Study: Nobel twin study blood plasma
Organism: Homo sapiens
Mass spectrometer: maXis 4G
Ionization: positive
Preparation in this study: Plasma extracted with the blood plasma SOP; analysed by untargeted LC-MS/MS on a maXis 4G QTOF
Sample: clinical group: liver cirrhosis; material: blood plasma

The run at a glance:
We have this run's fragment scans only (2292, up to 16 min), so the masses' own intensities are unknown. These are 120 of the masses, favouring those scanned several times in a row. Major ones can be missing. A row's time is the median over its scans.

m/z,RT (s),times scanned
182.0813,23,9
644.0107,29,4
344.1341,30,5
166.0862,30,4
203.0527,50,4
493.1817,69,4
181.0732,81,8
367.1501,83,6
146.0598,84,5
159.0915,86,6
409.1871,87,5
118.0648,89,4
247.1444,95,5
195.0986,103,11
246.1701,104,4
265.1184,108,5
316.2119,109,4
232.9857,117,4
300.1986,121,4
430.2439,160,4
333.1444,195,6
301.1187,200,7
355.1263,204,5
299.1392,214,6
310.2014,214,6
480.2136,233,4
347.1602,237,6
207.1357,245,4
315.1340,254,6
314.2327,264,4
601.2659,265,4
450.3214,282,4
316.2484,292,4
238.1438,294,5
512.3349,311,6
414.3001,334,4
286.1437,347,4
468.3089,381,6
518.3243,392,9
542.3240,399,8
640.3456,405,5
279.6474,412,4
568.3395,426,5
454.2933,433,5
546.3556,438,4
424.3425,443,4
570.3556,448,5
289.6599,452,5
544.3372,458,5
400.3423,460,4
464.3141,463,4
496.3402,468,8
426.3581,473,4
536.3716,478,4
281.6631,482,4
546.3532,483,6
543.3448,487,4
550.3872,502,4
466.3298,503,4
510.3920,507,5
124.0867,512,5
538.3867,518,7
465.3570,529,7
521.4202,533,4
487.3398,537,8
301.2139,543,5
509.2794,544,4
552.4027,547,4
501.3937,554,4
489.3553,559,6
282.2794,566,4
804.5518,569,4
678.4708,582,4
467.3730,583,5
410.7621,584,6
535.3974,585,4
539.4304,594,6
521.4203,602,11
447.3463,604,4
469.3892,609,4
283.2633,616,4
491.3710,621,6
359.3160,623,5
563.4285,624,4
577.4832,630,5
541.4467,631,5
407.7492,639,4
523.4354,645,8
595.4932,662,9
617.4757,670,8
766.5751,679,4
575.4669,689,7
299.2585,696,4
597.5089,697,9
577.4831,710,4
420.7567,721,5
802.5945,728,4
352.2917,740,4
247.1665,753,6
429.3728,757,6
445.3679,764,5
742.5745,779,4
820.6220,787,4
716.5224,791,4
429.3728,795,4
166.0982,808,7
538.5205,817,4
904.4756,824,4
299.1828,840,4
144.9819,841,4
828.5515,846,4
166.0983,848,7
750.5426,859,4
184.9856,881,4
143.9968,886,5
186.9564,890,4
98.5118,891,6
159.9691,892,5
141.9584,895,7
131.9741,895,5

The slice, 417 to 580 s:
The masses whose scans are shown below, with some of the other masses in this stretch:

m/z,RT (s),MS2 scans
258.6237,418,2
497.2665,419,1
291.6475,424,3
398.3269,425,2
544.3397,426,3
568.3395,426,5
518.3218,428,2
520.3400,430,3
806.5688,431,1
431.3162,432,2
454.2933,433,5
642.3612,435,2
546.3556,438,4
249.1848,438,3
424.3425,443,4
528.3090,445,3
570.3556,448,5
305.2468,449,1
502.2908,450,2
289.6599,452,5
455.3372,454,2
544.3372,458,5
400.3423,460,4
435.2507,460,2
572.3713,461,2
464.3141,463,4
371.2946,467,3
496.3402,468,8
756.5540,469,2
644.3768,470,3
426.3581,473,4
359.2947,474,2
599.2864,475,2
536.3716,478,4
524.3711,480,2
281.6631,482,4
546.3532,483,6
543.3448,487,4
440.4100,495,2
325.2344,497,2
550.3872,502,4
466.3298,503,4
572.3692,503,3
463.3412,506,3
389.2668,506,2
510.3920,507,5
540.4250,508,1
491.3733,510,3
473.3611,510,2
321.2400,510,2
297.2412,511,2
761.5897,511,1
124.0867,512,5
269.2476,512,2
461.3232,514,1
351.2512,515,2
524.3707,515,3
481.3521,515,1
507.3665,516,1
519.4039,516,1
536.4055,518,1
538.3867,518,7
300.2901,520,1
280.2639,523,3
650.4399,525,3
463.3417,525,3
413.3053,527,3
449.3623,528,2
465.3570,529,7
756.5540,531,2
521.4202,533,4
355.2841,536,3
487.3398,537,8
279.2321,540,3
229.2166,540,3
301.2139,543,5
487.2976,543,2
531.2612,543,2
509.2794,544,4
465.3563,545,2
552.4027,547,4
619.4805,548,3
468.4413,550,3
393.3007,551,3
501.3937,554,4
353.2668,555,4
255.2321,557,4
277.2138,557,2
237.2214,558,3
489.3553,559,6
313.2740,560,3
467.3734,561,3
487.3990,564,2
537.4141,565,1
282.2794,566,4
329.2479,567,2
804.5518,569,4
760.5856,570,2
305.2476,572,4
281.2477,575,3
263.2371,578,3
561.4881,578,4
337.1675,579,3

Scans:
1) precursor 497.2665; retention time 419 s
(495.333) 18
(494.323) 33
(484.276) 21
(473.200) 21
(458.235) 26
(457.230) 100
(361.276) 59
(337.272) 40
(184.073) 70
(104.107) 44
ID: Fragments with one fitting formula: 104.107 C5H14NO+.

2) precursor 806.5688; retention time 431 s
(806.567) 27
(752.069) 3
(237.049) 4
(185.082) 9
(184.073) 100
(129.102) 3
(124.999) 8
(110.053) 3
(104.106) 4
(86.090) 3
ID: C46H81NO8P+; most likely C46H80NO8P as [M+H]+. No structure assigned. Class: Glycerophospholipids.
Fragment ions:
104.106 C5H14NO+
124.999 C2H6O4P+
184.073 C5H15NO4P+
806.567 precursor

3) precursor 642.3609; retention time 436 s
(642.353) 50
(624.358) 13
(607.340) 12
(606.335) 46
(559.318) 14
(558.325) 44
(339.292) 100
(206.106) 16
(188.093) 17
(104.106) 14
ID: Not annotated.

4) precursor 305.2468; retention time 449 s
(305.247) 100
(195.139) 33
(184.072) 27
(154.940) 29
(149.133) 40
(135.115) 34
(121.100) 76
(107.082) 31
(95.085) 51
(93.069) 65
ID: Fragments with one fitting formula: 95.085 C7H11+.

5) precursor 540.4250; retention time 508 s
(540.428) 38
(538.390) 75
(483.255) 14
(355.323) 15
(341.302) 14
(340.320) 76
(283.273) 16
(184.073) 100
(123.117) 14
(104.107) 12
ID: Fragments with one fitting formula: 123.117 C9H15+, 104.107 C5H14NO+.

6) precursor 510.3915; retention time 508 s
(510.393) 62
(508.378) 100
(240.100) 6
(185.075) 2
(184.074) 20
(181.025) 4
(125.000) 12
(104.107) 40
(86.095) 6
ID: Ion formula C26H57NO6P+; adduct and structure open.

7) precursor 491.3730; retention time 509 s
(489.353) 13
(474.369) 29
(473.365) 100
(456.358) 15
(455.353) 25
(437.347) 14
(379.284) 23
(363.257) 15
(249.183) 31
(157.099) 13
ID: Ion formula C30H51O5+; adduct and structure open.

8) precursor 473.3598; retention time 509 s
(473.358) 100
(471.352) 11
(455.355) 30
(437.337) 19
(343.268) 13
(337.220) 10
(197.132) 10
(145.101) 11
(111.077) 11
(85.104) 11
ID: Fragments with one fitting formula: 145.101 C11H13+.

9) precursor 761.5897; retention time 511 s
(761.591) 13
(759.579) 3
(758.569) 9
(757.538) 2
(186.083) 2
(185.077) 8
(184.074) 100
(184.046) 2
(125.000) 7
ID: Probably PC 34:1, C42H82NO8P, as [M+H]+. What was isolated is the M+1 isotope of that ion.

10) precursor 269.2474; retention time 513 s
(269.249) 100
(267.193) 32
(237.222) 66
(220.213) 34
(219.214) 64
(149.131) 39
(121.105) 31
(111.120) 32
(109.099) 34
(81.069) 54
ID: Precursor loses CH4O to 237.222. Fragments with one fitting formula: 81.069 C6H9+.

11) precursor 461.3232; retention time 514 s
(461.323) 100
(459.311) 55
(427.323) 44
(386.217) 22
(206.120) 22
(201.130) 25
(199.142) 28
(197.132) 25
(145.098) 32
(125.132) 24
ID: Ion formula C26H46NaO5+; adduct and structure open. This ion alone may not settle the call.

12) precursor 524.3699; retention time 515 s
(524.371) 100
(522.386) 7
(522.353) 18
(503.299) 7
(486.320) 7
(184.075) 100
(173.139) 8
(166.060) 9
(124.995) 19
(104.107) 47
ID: Tentative composition C26H55NO7P+. Class: Glycerophospholipids.
Fragment ions:
104.107 C5H14NO+
184.075 C12H10NO+
524.371 precursor

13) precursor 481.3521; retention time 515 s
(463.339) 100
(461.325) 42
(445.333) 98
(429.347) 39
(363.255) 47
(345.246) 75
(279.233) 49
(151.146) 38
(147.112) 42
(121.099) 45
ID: Tentative composition C28H49O6+. This ion alone may not settle the call. Much of the strong signal is not assigned to this ion.

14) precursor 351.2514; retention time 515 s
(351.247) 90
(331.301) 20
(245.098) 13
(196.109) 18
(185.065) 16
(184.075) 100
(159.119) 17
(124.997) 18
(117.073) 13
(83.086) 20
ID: No confident match or formula.

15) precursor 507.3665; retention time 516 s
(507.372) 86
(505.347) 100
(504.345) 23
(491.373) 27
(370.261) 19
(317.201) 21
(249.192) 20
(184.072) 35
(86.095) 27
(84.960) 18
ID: Not annotated.

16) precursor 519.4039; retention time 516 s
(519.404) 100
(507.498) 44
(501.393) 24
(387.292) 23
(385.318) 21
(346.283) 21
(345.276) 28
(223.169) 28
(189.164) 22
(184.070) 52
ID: Precursor loses H2O to 501.393.

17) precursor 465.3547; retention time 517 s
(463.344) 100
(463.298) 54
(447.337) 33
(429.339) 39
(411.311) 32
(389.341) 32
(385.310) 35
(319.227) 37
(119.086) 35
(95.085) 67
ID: Fragments with one fitting formula: 95.085 C7H11+.

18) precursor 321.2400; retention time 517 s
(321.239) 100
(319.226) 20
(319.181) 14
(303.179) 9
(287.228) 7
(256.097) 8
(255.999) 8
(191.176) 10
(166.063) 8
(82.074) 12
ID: Ion formula C18H34NaO3+; adduct and structure open. This ion alone may not settle the call.

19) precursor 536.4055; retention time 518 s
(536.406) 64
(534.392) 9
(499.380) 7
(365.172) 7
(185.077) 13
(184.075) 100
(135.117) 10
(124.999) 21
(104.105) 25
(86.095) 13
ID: Ion formula C28H59NO6P+; adduct and structure open. This scan alone may not settle the call.

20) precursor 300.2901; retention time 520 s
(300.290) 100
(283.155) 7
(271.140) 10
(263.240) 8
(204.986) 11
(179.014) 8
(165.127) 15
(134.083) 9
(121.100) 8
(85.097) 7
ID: Ion formula C18H38NO2+; adduct and structure open.

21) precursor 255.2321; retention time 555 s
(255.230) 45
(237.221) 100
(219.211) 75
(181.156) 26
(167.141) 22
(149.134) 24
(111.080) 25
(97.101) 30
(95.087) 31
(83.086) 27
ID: Ion formula C16H31O2+; adduct and structure open.
Fragment ions:
83.086 C6H11+ (loss of C10H20O2)
97.101 C7H13+ (loss of C9H18O2)
111.080 C7H11O+ (loss of C9H20O)
219.211 C16H27+ (loss of 2 H2O)
237.221 C16H29O+ (loss of H2O)
255.230 precursor

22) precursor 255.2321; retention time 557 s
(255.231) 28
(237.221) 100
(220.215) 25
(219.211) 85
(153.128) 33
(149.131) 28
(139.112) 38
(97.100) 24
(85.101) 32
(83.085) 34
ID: Ion formula C16H31O2+; adduct and structure open.
Fragment ions:
83.085 C6H11+ (loss of C10H20O2)
85.101 C6H13+ (loss of C10H18O2)
139.112 C9H15O+ (loss of C7H16O)
153.128 C10H17O+ (loss of C6H14O)
219.211 C16H27+ (loss of 2 H2O)
237.221 C16H29O+ (loss of H2O)
255.231 precursor

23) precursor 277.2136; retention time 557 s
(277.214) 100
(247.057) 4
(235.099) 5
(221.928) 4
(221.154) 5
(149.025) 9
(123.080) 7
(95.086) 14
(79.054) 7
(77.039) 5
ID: Ion formula C16H30NaO2+; adduct and structure open. This ion alone may not settle the call.
Fragment ions:
77.039 C6H5+
79.054 C6H7+
95.086 C7H11+ (loss of C9H19NaO2)
123.080 C8H11O+
277.214 precursor

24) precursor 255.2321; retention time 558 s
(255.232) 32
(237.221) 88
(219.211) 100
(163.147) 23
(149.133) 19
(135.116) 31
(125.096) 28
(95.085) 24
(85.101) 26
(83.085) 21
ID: Ion formula C16H31O2+; adduct and structure open.
Fragment ions:
83.085 C6H11+ (loss of C10H20O2)
85.101 C6H13+ (loss of C10H18O2)
95.085 C7H11+ (loss of C9H20O2)
125.096 C8H13O+ (loss of C8H18O)
135.116 C10H15+
219.211 C16H27+ (loss of 2 H2O)
237.221 C16H29O+ (loss of H2O)
255.232 precursor

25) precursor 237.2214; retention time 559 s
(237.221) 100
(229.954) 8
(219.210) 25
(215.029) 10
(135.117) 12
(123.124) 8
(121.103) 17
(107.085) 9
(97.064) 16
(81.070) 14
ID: C16H29O+; most likely C16H28O as [M+H]+. No structure assigned.

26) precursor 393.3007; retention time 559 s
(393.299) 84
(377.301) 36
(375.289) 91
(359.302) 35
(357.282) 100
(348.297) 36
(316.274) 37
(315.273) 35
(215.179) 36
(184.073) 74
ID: Precursor loses H2O to 375.289.

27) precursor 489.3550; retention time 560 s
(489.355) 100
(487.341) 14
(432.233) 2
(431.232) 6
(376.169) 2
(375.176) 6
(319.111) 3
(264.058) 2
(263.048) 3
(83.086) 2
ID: Tentative composition C28H50NaO5+. This scan alone may not settle the call.

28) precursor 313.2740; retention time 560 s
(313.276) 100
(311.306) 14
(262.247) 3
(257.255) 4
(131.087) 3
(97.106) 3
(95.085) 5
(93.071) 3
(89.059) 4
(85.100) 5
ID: Unassigned.

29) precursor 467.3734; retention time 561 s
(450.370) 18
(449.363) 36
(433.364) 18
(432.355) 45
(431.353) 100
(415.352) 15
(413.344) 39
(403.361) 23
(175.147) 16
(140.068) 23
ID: Tentative composition C28H51O5+.

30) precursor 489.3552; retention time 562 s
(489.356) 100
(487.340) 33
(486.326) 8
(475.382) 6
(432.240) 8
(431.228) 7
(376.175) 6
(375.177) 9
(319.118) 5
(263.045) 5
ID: Tentative composition C28H50NaO5+. This scan alone may not settle the call.

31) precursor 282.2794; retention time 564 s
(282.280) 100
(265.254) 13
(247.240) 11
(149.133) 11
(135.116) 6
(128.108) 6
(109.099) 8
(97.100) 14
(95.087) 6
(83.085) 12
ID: C18H36NO+; most likely C18H35NO as [M+H]+. No structure assigned.

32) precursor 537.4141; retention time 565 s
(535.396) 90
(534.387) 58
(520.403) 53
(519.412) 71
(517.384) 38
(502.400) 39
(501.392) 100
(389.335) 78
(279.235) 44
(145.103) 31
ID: Tentative composition C32H57O6+. This scan alone may not settle the call.

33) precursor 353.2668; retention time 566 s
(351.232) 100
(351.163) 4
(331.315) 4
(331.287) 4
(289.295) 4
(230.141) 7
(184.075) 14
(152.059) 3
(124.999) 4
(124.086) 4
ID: Ion formula C19H38NaO4+; adduct and structure open. This ion alone may not settle the call. Much of the strong signal is not assigned to this ion.

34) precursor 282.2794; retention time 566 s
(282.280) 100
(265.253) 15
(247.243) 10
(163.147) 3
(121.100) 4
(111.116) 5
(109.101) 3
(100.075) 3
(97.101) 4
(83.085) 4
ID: Tentatively the lipid FA 18:1 amide (C18H35NO, [M+H]+).
Fragment ions:
83.085 C6H11+ (loss of C12H25NO)
97.101 C7H13+ (loss of C11H23NO)
100.075 C5H10NO+ (loss of C13H26)
109.101 C8H13+ (loss of C10H23NO)
111.116 C8H15+ (loss of C10H21NO)
121.100 C9H13+
247.243 C18H31+ (loss of H2O + NH3)
265.253 C18H33O+ (loss of NH3)
282.280 precursor

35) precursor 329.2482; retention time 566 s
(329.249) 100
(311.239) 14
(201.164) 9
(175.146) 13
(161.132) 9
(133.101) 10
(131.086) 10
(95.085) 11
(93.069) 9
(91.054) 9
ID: Tentative composition C22H33O2+.
Fragment ions:
91.054 C7H7+
93.069 C7H9+
95.085 C7H11+
131.086 C10H11+ (loss of C12H22O2)
133.101 C10H13+ (loss of C12H20O2)
161.132 C12H17+ (loss of C10H16O2)
201.164 C15H21+ (loss of C7H12O2)
329.249 precursor

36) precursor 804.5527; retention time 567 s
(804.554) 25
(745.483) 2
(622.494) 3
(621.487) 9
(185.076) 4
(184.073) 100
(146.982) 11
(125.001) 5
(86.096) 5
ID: Lipid PC 38:7 (C46H78NO8P, [M+H]+); chains and positions are not fixed.
Fragment ions:
86.096 C5H12N+
125.001 C2H6O4P+
184.073 C5H15NO4P+
621.487 C41H65O4+ (loss of C5H14NO4P)

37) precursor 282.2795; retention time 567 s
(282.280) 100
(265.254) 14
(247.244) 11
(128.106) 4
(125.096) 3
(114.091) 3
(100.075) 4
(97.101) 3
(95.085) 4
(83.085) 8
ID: Ion formula C18H36NO+; adduct and structure open. Class: Fatty Acyls.
Fragment ions:
83.085 C6H11+ (loss of C12H25NO)
95.085 C7H11+ (loss of C11H25NO)
97.101 C7H13+ (loss of C11H23NO)
100.075 C5H10NO+ (loss of C13H26)
114.091 C6H12NO+ (loss of C12H24)
125.096 C8H13O+ (loss of C10H23N)
128.106 C7H14NO+ (loss of C11H22)
282.280 precursor

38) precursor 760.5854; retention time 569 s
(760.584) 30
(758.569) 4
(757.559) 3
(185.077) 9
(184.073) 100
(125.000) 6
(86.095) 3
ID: phosphatidylcholine; PC 34:1; C42H82NO8P; [M+H]+.
Fragment ions:
125.000 C2H6O4P+
184.073 C5H15NO4P+
760.584 precursor

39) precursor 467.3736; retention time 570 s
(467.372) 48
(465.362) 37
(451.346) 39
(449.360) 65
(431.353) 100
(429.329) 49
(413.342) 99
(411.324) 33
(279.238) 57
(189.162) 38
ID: Tentative composition C28H51O5+.

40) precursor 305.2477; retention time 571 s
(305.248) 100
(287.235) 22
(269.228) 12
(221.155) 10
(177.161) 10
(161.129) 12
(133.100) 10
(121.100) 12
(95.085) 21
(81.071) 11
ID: Ion formula C20H33O2+; adduct and structure open.

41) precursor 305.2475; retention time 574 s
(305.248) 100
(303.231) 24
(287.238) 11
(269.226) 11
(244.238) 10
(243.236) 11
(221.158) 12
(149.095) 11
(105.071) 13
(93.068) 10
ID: Ion formula C20H33O2+; adduct and structure open.

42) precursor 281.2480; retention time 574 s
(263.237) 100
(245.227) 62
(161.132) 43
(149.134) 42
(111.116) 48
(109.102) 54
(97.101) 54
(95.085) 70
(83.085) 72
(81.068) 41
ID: C18H33O2+; most likely C18H32O2 as [M+H]+. No structure assigned.
Fragment ions:
83.085 C6H11+ (loss of C12H22O2)
95.085 C7H11+ (loss of C11H22O2)
97.101 C7H13+ (loss of C11H20O2)
109.102 C8H13+ (loss of C10H20O2)
111.116 C8H15+ (loss of C10H18O2)
245.227 C18H29+ (loss of 2 H2O)
263.237 C18H31O+ (loss of H2O)

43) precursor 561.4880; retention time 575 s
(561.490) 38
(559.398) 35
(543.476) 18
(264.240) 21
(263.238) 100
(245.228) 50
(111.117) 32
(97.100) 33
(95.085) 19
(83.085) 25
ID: Appears at about the same time as scan 42, and the two masses fit one molecule, C18H32O2, as [M+H]+ there and [2M+H]+ here. The ion is then C36H65O4+.

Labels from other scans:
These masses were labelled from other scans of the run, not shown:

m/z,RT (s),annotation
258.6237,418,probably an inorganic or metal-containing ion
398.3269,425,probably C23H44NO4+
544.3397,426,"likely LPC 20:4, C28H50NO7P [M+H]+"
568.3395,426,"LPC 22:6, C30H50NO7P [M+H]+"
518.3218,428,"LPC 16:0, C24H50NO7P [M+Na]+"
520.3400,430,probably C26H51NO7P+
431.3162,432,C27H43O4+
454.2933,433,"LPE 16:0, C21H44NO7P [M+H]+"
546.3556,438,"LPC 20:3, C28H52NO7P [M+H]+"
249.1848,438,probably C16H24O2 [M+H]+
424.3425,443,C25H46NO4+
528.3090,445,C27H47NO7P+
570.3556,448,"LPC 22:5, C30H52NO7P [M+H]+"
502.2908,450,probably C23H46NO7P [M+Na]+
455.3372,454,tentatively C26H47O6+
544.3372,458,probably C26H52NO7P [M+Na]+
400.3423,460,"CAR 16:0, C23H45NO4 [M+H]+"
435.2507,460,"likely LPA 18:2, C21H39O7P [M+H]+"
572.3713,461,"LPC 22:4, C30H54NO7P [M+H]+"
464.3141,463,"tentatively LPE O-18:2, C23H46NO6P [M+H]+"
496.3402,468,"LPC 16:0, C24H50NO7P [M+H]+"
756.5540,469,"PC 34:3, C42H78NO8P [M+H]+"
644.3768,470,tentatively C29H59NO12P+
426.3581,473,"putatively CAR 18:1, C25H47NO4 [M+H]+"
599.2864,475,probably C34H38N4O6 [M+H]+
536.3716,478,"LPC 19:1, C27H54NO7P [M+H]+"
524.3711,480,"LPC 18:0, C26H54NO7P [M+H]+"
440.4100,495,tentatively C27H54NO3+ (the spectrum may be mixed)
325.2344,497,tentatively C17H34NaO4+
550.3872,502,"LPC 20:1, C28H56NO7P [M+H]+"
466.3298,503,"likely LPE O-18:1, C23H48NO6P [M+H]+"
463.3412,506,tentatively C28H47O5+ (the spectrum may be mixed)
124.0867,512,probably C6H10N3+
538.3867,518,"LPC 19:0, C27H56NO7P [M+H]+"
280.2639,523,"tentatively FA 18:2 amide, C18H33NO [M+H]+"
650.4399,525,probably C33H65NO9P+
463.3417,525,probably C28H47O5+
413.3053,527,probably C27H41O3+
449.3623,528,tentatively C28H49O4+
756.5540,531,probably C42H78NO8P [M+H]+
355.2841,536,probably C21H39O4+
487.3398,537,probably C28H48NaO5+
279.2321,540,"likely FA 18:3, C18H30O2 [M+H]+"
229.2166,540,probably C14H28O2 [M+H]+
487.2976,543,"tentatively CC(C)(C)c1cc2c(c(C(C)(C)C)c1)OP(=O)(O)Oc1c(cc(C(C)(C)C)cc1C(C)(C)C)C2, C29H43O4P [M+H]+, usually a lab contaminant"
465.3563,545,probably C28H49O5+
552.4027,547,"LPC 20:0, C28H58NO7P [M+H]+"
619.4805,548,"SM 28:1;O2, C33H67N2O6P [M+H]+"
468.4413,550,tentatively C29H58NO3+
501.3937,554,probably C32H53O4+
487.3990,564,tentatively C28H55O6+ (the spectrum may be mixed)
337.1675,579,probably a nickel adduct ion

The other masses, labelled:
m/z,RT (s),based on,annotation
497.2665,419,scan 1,not assigned
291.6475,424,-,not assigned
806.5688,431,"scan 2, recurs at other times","probably C46H80NO8P [M+H]+ (perhaps background, or a peak's tail)"
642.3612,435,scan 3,not assigned
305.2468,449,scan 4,not assigned
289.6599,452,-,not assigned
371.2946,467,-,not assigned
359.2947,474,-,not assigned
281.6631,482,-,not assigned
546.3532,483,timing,probably [M+Na]+ of the molecule that gives 524.3711 (LPC 18:0)
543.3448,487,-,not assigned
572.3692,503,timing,probably [M+Na]+ of the molecule that gives 550.3872 (LPC 20:1)
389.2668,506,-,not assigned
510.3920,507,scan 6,probably C26H57NO6P+
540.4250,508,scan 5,not assigned
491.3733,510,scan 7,probably C30H51O5+
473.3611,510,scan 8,not assigned
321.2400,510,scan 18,probably C18H34NaO3+
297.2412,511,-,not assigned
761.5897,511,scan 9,perhaps an isotope peak of C42H83NO8P+
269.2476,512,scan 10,not assigned
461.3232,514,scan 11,probably C26H46NaO5+
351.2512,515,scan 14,not assigned
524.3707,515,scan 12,tentatively C26H55NO7P+
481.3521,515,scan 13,tentatively C28H49O6+ (the spectrum may be mixed)
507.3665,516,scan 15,not assigned
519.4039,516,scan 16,not assigned
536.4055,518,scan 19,probably C28H59NO6P+
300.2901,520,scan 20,probably C18H38NO2+
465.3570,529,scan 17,not assigned
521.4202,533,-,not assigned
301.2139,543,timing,probably [M+Na]+ of the molecule that gives 279.2321 (likely FA 18:3)
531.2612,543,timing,"probably [M+2Na-H]+ of the molecule that gives 487.2976 (C29H43O4P), usually a lab contaminant"
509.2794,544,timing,"probably [M+Na]+ of the molecule that gives 487.2976 (C29H43O4P), usually a lab contaminant"
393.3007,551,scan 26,not assigned
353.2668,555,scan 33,probably C19H38NaO4+ (the spectrum may be mixed)
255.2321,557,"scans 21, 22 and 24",C16H31O2+
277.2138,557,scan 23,probably C16H30NaO2+
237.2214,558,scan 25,probably C16H28O [M+H]+
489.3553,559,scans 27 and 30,tentatively C28H50NaO5+
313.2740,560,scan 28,not assigned
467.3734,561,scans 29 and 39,tentatively C28H51O5+
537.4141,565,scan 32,tentatively C32H57O6+
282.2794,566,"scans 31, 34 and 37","tentatively FA 18:1 amide, C18H35NO [M+H]+, usually a lab contaminant"
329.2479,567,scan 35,tentatively C22H33O2+
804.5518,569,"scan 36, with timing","PC 38:7, C46H78NO8P [M+H]+, though it may just be [M+2Na-H]+ of the molecule that gives 760.5856 (PC 34:1)"
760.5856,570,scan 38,"PC 34:1, C42H82NO8P [M+H]+"
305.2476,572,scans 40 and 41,probably C20H33O2+
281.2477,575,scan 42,probably C18H32O2 [M+H]+
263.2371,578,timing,probably [M+H-H2O]+ of the molecule that gives 281.2477 (C18H32O2)
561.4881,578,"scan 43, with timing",probably [2M+H]+ of the molecule that gives 281.2477 (C18H32O2)

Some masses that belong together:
- At 480 s, 2 masses probably come from one molecule, LPC 18:0 (C26H54NO7P): 524.3711 [M+H]+ and 546.3532 [M+Na]+.
- At 502 s, 2 masses probably come from one molecule, LPC 20:1 (C28H56NO7P): 550.3872 [M+H]+ and 572.3692 [M+Na]+.
- At 540 s, 2 masses probably come from one molecule, likely FA 18:3 (C18H30O2): 279.2321 [M+H]+ and 301.2139 [M+Na]+.
- At 543 s, 3 masses probably come from one molecule, tentatively CC(C)(C)c1cc2c(c(C(C)(C)C)c1)OP(=O)(O)Oc1c(cc(C(C)(C)C)cc1C(C)(C)C)C2 (C29H43O4P), usually a lab contaminant: 487.2976 [M+H]+, 509.2794 [M+Na]+ and 531.2612 [M+2Na-H]+.
- At 575 s, 3 masses probably come from one molecule, C18H32O2: 281.2477 [M+H]+, 263.2371 [M+H-H2O]+ and 561.4881 [2M+H]+.